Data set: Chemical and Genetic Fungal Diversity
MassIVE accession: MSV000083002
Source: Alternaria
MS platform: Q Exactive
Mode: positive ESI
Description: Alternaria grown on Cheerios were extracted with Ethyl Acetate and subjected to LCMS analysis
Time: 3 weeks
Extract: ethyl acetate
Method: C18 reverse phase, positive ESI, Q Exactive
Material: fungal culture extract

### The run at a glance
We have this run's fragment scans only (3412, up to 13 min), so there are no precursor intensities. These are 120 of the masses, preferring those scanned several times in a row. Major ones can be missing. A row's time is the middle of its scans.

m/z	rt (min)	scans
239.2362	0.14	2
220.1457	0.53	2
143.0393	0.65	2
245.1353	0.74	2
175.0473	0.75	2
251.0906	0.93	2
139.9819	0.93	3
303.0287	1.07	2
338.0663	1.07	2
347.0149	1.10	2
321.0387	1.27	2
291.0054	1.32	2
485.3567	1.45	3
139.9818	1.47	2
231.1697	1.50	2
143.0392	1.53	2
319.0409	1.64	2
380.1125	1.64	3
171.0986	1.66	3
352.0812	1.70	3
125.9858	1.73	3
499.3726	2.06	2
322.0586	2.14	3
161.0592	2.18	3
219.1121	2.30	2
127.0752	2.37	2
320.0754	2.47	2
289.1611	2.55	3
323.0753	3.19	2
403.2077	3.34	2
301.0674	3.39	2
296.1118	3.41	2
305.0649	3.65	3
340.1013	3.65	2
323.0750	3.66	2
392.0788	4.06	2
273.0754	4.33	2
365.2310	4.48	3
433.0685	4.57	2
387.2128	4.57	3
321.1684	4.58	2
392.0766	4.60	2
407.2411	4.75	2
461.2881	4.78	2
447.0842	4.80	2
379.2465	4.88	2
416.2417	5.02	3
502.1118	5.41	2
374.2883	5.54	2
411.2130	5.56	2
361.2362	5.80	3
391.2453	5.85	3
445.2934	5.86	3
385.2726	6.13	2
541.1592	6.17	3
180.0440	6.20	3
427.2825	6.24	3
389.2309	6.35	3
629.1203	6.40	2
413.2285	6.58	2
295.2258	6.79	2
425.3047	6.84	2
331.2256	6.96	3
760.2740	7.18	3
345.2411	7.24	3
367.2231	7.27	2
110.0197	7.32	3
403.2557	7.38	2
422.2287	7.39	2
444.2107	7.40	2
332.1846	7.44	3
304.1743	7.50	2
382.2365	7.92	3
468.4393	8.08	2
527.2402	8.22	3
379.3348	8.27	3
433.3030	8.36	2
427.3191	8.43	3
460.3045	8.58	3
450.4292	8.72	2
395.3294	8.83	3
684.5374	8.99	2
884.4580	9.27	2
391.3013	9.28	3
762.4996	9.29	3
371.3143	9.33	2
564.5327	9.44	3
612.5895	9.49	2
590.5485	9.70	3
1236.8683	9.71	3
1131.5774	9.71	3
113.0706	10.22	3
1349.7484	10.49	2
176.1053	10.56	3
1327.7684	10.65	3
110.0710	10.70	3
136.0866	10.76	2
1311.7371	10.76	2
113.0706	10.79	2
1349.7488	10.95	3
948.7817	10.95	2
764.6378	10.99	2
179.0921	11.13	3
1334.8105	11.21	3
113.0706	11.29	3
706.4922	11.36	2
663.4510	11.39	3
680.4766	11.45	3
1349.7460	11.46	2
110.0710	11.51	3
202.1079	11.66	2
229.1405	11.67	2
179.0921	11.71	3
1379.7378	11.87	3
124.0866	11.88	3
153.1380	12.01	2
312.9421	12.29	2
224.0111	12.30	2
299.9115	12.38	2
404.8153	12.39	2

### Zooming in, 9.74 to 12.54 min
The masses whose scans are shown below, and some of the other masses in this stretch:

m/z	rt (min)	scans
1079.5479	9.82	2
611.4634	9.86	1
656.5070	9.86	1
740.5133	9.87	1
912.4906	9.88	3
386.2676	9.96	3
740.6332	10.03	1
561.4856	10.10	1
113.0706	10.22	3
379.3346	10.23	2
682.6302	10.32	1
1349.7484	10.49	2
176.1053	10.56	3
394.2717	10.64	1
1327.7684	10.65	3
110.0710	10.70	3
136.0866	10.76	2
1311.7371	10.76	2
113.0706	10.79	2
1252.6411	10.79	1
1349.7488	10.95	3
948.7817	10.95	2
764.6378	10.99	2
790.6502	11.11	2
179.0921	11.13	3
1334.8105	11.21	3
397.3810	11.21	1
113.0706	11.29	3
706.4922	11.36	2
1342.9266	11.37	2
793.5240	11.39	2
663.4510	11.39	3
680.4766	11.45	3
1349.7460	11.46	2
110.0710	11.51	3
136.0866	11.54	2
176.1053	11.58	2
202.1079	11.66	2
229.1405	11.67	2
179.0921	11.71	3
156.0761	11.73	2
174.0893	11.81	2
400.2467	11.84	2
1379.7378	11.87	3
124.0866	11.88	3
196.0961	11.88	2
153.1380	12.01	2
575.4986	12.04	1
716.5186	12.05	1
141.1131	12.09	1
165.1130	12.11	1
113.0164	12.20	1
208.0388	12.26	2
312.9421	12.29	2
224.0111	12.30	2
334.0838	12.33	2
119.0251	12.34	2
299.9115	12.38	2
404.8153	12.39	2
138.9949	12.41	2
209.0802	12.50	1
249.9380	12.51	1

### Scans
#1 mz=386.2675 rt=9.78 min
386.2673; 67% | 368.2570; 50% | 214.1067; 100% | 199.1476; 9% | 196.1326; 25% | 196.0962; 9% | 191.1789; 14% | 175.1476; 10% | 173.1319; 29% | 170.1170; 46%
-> Ion C24H36NO3+, likely [M+H]+ of C24H35NO3; structure open.
Peaks:
170.1170 = C9H16NO2+
173.1319 = C13H17+
175.1476 = C13H19+
191.1789 = C14H23+ (loss of C10H13NO3)
196.0962 = C10H14NO3+ (loss of C14H22)
196.1326 = C11H18NO2+ (loss of C13H18O)
199.1476 = C15H19+ (loss of C9H17NO3)
368.2570 = C24H34NO2+ (loss of H2O)
386.2673 = C24H36NO3+ (precursor)

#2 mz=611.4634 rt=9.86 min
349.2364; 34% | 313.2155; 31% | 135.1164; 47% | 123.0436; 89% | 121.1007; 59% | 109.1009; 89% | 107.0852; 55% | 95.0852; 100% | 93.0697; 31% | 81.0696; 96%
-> Tentative composition C39H63O5+. Another ion of the same compound would help confirm this.
Peaks:
81.0696 = C6H9+
93.0697 = C7H9+
95.0852 = C7H11+
107.0852 = C8H11+
109.1009 = C8H13+
121.1007 = C9H13+
123.0436 = C7H7O2+
135.1164 = C10H15+
313.2155 = C21H29O2+
349.2364 = C21H33O4+

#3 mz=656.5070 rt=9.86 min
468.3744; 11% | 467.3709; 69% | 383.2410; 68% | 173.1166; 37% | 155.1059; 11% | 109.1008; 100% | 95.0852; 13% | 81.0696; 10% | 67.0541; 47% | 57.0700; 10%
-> Ion C37H70NO8+, likely [M+NH4]+ of C37H66O8; structure open.
Peaks:
57.0700 = C4H9+
67.0541 = C5H7+
81.0696 = C6H9+
95.0852 = C7H11+
109.1008 = C8H13+
155.1059 = C9H15O2+
173.1166 = C9H17O3+
383.2410 = C21H35O6+
467.3709 = C28H51O5+ (loss of C9H19NO3)

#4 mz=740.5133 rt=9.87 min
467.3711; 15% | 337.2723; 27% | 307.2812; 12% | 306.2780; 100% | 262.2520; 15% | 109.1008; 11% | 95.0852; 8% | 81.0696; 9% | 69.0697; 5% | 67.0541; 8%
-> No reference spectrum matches. Formula: undetermined. Small ions: 109.1008 C8H13+, 95.0852 C7H11+, 81.0696 C6H9+, 67.0541 C5H7+.

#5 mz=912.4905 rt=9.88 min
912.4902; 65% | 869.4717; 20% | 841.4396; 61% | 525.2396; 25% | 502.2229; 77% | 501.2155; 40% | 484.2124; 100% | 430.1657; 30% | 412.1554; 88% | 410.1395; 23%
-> Tentative composition C46H74NO17+. Another ion of the same compound would help confirm this.
Peaks:
410.1395 = C16H26O12+•
501.2155 = C20H37O14+
525.2396 = C22H39NO13+•
869.4717 = C44H71NO16+•
912.4902 = C46H74NO17+ (precursor)

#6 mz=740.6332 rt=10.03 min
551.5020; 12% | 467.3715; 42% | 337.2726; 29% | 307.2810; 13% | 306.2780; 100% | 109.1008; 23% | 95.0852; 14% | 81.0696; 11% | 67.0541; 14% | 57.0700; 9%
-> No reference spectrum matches. Formula: undetermined. Small ions: 109.1008 C8H13+, 95.0852 C7H11+, 81.0696 C6H9+, 67.0541 C5H7+, 57.0700 C4H9+.

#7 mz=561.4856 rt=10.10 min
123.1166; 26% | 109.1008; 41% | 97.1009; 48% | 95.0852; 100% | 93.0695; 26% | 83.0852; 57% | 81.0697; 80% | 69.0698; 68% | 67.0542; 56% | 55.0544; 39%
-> The ion is C36H65O4+.
Peaks:
55.0544 = C4H7+
67.0542 = C5H7+
69.0698 = C5H9+
81.0697 = C6H9+
83.0852 = C6H11+
93.0695 = C7H9+
95.0852 = C7H11+
97.1009 = C7H13+
109.1008 = C8H13+
123.1166 = C9H15+

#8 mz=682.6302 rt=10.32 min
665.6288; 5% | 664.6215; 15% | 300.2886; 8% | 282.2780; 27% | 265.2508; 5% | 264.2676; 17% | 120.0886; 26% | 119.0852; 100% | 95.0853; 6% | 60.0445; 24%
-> Ion C42H84NO5+, likely [M+H]+ of C42H83NO5; structure open.
Peaks:
60.0445 = C2H6NO+
95.0853 = C7H11+
119.0852 = C9H11+
264.2676 = C18H34N+
282.2780 = C18H36NO+
300.2886 = C18H38NO2+
664.6215 = C42H82NO4+ (loss of H2O)

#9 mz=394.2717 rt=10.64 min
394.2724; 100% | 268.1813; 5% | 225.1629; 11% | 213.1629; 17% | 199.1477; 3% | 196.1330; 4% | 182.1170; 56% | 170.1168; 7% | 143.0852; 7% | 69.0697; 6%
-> Tentative composition C26H36NO2+.
Peaks:
69.0697 = C5H9+
143.0852 = C11H11+
170.1168 = C9H16NO2+
182.1170 = C10H16NO2+
196.1330 = C11H18NO2+ (loss of C15H18)
199.1477 = C15H19+ (loss of C11H17NO2)
213.1629 = C16H21+ (loss of C10H15NO2)
225.1629 = C17H21+ (loss of C9H15NO2)
394.2724 = C26H36NO2+ (precursor)

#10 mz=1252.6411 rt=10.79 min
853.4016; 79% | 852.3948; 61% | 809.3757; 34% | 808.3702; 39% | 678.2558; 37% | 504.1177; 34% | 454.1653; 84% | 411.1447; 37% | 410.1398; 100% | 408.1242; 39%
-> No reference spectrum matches. Formula: undetermined.

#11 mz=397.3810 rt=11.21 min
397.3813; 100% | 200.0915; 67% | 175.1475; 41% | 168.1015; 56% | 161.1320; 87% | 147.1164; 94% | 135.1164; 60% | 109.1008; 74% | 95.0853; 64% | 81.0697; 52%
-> Tentative composition C29H49+.
Peaks:
81.0697 = C6H9+
95.0853 = C7H11+
109.1008 = C8H13+
135.1164 = C10H15+
147.1164 = C11H15+
161.1320 = C12H17+
175.1475 = C13H19+
397.3813 = C29H49+ (precursor)

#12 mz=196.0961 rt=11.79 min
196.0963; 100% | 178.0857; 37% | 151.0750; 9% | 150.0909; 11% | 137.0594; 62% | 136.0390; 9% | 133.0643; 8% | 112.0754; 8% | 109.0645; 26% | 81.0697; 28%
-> The ion is C10H14NO3+.
Peaks:
81.0697 = C6H9+ (loss of C4H5NO3)
109.0645 = C7H9O+ (loss of C3H5NO2)
112.0754 = C6H10NO+ (loss of C4H4O2)
133.0643 = C9H9O+ (loss of CH5NO2)
136.0390 = C7H6NO2+ (loss of C3H8O)
137.0594 = C8H9O2+ (loss of C2H5NO)
150.0909 = C9H12NO+ (loss of CH2O2)
151.0750 = C9H11O2+ (loss of CH3NO)
178.0857 = C10H12NO2+ (loss of H2O)
196.0963 = C10H14NO3+ (precursor)

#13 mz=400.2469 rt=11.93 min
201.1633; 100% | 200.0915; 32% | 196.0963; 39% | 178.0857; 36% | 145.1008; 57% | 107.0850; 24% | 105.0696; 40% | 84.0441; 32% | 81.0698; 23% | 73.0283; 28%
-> Ion C24H34NO4+, likely [M+H]+ of C24H33NO4; structure open.
Candidates for C24H33NO4 [M+H]+, with the chance of each:
CC=CC=CC1C=CC2CC(C)CCC2C1(C)C(=O)C1C(=O)NC(C(C)O)C1=O 17%
CC=CC=CC1C=CC2CC(C)CCC2C1(C)C(=O)C1=C(O)C(CO)N(C)C1=O (in silico) 7%
other 76%
Peaks:
73.0283 = C3H5O2+
81.0698 = C6H9+
84.0441 = C4H6NO+
105.0696 = C8H9+
107.0850 = C8H11+
145.1008 = C11H13+
178.0857 = C10H12NO2+
196.0963 = C10H14NO3+
200.0915 = C9H14NO4+
201.1633 = C15H21+ (loss of C9H13NO4)

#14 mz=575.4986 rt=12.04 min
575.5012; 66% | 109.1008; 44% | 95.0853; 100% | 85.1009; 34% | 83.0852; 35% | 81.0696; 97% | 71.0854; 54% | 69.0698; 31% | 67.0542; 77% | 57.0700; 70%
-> Ion C37H67O4+, likely [M+H-H2O]+ of C37H68O5; structure open.
Peaks:
57.0700 = C4H9+
67.0542 = C5H7+
69.0698 = C5H9+
71.0854 = C5H11+
81.0696 = C6H9+
83.0852 = C6H11+
85.1009 = C6H13+
95.0853 = C7H11+
109.1008 = C8H13+
575.5012 = C37H67O4+ (precursor)

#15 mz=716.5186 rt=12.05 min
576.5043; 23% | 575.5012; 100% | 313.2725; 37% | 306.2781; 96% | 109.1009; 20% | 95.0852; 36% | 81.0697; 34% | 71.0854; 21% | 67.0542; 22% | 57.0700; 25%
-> PE 34:2, C39H74NO8P, [M+H]+; phosphatidylethanolamine by its class-specific fragments.
Peaks:
57.0700 = C4H9+
67.0542 = C5H7+
71.0854 = C5H11+
81.0697 = C6H9+
95.0852 = C7H11+
109.1009 = C8H13+
306.2781 = C20H36NO+
313.2725 = C19H37O3+
575.5012 = C37H67O4+ (loss of C2H8NO4P)

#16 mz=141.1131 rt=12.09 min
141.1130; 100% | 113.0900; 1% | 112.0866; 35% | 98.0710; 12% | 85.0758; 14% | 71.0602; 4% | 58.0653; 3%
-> [M+H]+ of Methenamine (C6H12N4); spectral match. C1N2CN3CN1CN(C2)C3.
Peaks:
58.0653 = C3H8N+ (loss of C3H5N3)
71.0602 = C3H7N2+ (loss of C3H6N2)
85.0758 = C4H9N2+ (loss of C2H4N2)
98.0710 = C4H8N3+ (loss of C2H5N)
112.0866 = C5H10N3+ (loss of CH3N)
141.1130 = C6H13N4+ (precursor)

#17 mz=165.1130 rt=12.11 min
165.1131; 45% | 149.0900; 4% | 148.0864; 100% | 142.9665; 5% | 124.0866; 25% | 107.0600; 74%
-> The ion is C8H13N4+.
Peaks:
107.0600 = C6H7N2+ (loss of C2H6N2)
124.0866 = C6H10N3+ (loss of C2H3N)
148.0864 = C8H10N3+ (loss of NH3)
165.1131 = C8H13N4+ (precursor)

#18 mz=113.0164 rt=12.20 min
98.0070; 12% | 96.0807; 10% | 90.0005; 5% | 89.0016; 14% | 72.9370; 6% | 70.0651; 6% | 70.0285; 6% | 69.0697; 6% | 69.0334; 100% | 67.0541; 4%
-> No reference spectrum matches. Formula: undetermined.

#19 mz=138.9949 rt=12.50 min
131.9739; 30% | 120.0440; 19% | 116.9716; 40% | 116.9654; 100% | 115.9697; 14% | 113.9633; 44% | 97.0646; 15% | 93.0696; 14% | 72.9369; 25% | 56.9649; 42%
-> Reads as inorganic or metal-containing ion.

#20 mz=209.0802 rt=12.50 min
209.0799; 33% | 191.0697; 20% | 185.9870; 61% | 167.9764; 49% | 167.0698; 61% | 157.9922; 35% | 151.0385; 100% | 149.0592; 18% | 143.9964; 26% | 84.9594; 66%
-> Ion C11H13O4+, likely [M+H]+ of C11H12O4; structure open. Much of the strong signal is not assigned to this ion.

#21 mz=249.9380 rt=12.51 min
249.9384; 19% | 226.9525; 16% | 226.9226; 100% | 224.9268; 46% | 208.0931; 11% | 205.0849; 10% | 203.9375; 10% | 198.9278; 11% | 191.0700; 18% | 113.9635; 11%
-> Reads as inorganic or metal-containing ion.

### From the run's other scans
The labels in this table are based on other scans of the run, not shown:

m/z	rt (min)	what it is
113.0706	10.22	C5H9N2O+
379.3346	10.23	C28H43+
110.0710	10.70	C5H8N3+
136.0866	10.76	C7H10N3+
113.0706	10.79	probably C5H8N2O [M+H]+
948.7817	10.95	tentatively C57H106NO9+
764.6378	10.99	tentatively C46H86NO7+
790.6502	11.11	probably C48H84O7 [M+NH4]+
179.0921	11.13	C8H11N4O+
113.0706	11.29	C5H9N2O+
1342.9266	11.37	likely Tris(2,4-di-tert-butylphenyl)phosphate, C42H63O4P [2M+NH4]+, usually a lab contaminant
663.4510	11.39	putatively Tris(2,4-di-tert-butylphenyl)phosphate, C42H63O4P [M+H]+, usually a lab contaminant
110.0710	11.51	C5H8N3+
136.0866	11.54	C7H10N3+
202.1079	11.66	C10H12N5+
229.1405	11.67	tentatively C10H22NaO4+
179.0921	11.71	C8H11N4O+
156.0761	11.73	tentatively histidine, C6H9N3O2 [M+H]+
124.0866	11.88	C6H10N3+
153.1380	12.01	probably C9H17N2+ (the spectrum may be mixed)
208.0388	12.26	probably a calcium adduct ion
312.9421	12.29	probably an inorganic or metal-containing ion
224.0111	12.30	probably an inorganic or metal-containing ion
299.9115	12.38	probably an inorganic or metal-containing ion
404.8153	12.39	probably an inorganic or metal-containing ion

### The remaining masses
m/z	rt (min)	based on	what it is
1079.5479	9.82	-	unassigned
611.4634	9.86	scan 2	tentatively C39H63O5+
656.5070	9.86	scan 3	probably C37H66O8 [M+NH4]+
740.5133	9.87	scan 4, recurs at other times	unassigned (perhaps background, or a peak's tail)
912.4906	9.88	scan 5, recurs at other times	tentatively C46H74NO17+ (perhaps background, or a peak's tail)
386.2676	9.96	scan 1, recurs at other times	probably C24H35NO3 [M+H]+ (perhaps background, or a peak's tail)
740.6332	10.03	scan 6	unassigned
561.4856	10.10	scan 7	C36H65O4+
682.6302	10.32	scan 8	probably C42H83NO5 [M+H]+
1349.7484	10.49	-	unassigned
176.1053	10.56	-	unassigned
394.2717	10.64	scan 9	tentatively C26H36NO2+
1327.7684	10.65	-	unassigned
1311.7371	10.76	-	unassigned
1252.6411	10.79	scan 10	unassigned
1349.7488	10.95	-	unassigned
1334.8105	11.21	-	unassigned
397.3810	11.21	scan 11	tentatively C29H49+
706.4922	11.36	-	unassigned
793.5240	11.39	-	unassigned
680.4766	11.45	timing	probably [M+NH4]+ of the molecule that gives 663.4510 (putatively Tris(2,4-di-tert-butylphenyl)phosphate), usually a lab contaminant
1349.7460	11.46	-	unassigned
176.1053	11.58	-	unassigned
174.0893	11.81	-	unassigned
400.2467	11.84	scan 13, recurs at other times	probably C24H33NO4 [M+H]+ (perhaps background, or a peak's tail)
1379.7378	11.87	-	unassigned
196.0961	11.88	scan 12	C10H14NO3+
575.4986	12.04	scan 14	probably C37H68O5 [M+H-H2O]+
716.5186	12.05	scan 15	PE 34:2, C39H74NO8P [M+H]+
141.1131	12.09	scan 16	putatively Methenamine, C6H12N4 [M+H]+, usually a lab contaminant
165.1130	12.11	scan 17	C8H13N4+
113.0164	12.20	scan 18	unassigned
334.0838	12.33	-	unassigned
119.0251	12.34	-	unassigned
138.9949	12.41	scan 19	probably an inorganic or metal-containing ion
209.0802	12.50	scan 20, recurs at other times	probably C11H12O4 [M+H]+ (the spectrum may be mixed) (perhaps background, or a peak's tail)
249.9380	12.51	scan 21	probably an inorganic or metal-containing ion

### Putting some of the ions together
- At 11.39 min, 2 masses probably come from one molecule, putatively Tris(2,4-di-tert-butylphenyl)phosphate (C42H63O4P), usually a lab contaminant: 663.4510 [M+H]+ and 680.4766 [M+NH4]+.